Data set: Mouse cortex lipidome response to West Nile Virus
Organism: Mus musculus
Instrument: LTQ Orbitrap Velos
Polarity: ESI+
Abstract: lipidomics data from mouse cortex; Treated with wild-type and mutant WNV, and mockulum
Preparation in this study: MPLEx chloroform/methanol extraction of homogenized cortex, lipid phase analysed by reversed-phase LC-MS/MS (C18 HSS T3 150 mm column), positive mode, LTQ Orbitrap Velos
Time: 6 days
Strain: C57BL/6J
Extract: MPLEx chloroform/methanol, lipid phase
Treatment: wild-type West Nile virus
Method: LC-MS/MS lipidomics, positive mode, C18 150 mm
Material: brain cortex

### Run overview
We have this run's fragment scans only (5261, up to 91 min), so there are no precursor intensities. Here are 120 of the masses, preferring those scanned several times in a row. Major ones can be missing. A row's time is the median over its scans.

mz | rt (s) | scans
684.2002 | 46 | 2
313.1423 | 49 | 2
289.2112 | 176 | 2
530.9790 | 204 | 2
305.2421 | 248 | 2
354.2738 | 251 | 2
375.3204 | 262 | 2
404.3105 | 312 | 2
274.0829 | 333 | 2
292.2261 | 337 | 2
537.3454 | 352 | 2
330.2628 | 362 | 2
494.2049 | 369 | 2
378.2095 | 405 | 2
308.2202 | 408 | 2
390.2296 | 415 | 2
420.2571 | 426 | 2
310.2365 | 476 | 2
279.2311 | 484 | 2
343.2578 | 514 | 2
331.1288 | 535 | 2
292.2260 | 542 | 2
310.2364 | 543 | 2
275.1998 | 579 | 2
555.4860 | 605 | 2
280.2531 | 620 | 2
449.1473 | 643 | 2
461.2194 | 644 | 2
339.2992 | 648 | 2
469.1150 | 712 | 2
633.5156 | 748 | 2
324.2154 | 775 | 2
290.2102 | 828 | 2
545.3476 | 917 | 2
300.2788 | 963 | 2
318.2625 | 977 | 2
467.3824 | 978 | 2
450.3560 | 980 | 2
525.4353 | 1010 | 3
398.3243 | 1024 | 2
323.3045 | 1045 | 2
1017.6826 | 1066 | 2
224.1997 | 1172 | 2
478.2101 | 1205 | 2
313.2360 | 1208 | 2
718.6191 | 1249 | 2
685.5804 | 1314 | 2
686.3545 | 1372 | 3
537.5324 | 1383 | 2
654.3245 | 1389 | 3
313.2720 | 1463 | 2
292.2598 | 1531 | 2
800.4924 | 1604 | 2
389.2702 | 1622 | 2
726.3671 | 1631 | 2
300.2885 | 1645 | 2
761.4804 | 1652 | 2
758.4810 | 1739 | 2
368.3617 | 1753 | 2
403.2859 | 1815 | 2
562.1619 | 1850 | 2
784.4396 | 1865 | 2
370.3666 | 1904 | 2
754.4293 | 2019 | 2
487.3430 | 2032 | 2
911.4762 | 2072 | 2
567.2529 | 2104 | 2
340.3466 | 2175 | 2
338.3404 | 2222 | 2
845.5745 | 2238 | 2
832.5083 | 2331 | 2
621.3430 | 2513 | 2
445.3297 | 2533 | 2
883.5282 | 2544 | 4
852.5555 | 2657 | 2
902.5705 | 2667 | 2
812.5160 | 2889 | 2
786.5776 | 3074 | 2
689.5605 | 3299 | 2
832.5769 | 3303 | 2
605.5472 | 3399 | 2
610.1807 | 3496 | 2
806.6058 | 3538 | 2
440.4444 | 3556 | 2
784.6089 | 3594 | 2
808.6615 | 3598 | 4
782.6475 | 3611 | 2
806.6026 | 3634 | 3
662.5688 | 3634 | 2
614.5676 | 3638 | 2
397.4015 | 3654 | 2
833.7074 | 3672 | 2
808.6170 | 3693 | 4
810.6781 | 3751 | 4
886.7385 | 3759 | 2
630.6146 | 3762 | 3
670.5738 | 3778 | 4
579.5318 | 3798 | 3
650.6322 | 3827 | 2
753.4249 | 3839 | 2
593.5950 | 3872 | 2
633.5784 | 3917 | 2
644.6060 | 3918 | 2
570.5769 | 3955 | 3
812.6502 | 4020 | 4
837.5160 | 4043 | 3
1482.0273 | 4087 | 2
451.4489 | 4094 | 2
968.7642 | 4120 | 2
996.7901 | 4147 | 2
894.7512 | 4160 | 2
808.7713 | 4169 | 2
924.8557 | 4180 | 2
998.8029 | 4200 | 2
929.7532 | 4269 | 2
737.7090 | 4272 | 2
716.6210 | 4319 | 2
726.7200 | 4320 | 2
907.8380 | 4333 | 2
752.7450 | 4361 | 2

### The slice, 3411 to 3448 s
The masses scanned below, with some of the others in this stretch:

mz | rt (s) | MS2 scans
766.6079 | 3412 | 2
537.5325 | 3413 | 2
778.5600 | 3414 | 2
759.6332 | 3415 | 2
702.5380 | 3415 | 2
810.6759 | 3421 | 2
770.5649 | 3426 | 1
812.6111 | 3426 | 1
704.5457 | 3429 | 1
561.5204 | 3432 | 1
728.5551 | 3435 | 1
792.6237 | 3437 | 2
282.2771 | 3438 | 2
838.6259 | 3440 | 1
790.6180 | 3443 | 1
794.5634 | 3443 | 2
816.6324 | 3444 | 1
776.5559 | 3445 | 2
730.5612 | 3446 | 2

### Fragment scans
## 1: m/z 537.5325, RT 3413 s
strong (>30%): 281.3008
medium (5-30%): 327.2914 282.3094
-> Tentative composition C34H69N2O2+. Some main peaks are unassigned, so the spectrum may be mixed.

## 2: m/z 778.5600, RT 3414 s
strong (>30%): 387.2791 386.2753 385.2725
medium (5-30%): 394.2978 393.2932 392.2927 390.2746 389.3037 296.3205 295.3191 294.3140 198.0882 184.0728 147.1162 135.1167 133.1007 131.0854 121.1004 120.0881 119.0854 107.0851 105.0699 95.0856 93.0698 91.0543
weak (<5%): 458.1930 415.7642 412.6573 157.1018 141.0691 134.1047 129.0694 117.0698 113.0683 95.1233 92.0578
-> Fragments with one fitting formula: 147.1162 C11H15+, 135.1167 C10H15+, 133.1007 C10H13+, 131.0854 C10H11+, 121.1004 C9H13+, 119.0854 C9H11+, 107.0851 C8H11+, 105.0699 C8H9+, 95.0856 C7H11+, 93.0698 C7H9+, 91.0543 C7H7+.

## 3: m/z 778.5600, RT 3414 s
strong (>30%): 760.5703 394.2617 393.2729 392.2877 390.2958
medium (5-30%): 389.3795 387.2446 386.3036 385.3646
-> Tentative composition C45H79NO7P+. The selected precursor is its M+2 isotope peak.

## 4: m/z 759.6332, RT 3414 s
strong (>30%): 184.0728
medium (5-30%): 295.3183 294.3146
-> Ion C43H88N2O6P+, likely [M+H]+ of C43H87N2O6P; structure open. (p = 1.00). Likely class: Sphingolipids.
Peaks:
  184.0728 C5H15NO4P+
  294.3146 C20H40N+

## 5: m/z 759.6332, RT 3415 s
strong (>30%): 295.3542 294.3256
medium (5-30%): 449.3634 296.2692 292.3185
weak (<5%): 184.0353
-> Composition C43H88N2O6P+; not identified further. A better scan would help confirm this.

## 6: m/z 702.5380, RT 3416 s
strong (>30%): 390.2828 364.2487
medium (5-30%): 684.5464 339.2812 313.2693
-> Composition C39H77NO7P+; not identified further. A better scan would help confirm this.

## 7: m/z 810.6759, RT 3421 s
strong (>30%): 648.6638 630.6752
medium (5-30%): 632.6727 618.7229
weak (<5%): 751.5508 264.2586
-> Composition C48H92NO8+; not identified further. A better scan would help confirm this.

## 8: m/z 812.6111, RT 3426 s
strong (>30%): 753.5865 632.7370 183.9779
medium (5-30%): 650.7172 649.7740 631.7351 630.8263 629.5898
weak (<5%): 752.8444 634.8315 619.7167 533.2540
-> Tentative composition C46H87NO8P+. A better scan would help confirm this.

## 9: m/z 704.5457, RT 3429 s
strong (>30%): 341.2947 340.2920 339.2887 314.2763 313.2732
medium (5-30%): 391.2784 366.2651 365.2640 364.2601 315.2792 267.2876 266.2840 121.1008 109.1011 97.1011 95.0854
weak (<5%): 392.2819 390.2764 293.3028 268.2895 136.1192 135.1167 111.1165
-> Fragments with one fitting formula: 121.1008 C9H13+, 109.1011 C8H13+, 97.1011 C7H13+, 95.0854 C7H11+.

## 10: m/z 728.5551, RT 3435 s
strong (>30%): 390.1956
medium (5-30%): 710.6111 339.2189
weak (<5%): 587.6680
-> Tentative composition C41H79NO7P+.

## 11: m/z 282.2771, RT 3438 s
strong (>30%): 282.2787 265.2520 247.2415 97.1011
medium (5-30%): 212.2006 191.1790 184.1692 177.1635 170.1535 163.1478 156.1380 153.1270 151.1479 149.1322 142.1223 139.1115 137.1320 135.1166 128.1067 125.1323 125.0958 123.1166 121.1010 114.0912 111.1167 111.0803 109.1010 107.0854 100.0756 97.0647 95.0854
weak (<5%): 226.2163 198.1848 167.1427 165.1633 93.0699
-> Tentatively the lipid FA 18:1 amide (C18H35NO, [M+H]+). (p = 0.53).
Peaks:
  93.0699 C7H9+
  95.0854 C7H11+
  97.0647 C6H9O+
  97.1011 C7H13+
  100.0756 C5H10NO+
  107.0854 C8H11+
  109.1010 C8H13+
  111.0803 C7H11O+
  111.1167 C8H15+
  114.0912 C6H12NO+
  121.1010 C9H13+
  123.1166 C9H15+
  125.0958 C8H13O+
  125.1323 C9H17+
  128.1067 C7H14NO+
  135.1166 C10H15+
  137.1320 C10H17+
  139.1115 C9H15O+
  142.1223 C8H16NO+
  149.1322 C11H17+
  151.1479 C11H19+
  153.1270 C10H17O+
  156.1380 C9H18NO+
  165.1633 C12H21+
  167.1427 C11H19O+
  170.1535 C10H20NO+
  184.1692 C11H22NO+
  198.1848 C12H24NO+
  212.2006 C13H26NO+
  226.2163 C14H28NO+
  247.2415 C18H31+
  265.2520 C18H33O+
  282.2787 precursor

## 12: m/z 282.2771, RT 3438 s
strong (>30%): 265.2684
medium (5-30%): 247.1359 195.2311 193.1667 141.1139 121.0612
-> Composition C18H36NO+; not identified further. A better scan would help confirm this. Some main peaks are unassigned, so the spectrum may be mixed.

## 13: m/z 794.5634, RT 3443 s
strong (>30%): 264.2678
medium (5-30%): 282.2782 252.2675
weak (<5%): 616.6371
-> Tentative composition C45H81NO8P+. (p = 0.74).
Peaks:
  252.2675 C17H34N+
  264.2678 C18H34N+
  282.2782 C18H36NO+

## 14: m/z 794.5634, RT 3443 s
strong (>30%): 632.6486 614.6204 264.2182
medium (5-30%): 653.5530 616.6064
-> Tentative composition C45H81NO8P+. A better scan would help confirm this. (p = 0.70).
Peaks:
  614.6204 C42H80NO+

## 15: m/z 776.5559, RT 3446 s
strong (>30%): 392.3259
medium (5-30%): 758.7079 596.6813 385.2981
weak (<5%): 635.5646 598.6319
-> Tentative composition C45H79NO7P+. A better scan would help confirm this. (p = 0.73).
Peaks:
  385.2981 C25H39NO2+•
  392.3259 C25H44O3+•

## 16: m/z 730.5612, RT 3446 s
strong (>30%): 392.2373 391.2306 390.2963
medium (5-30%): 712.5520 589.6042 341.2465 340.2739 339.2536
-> Tentative formulas, best first: C44H76NO7+ 0.45. Precursor loses H2O to 712.5520.

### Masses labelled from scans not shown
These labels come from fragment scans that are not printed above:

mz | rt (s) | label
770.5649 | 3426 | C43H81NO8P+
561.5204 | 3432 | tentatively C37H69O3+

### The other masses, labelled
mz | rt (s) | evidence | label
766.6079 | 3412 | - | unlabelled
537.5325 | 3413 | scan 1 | tentatively C34H69N2O2+ (the spectrum may be mixed)
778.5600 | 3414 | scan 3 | perhaps an isotope peak of C45H79NO7P+
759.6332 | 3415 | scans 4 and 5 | probably C43H87N2O6P [M+H]+
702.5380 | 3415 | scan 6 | probably C39H77NO7P+
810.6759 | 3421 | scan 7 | probably C48H92NO8+
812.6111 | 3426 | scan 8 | tentatively C46H87NO8P+
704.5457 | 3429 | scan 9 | unlabelled
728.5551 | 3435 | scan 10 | tentatively C41H79NO7P+
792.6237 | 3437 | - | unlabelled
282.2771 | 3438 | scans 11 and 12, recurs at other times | tentatively FA 18:1 amide, C18H35NO [M+H]+, usually a lab contaminant (perhaps background, or a peak's tail)
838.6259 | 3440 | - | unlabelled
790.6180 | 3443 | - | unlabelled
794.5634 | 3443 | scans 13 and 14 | tentatively C45H81NO8P+
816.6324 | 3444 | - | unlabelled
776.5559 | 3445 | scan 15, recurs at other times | tentatively C45H79NO7P+ (perhaps background, or a peak's tail)
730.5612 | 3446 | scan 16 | unlabelled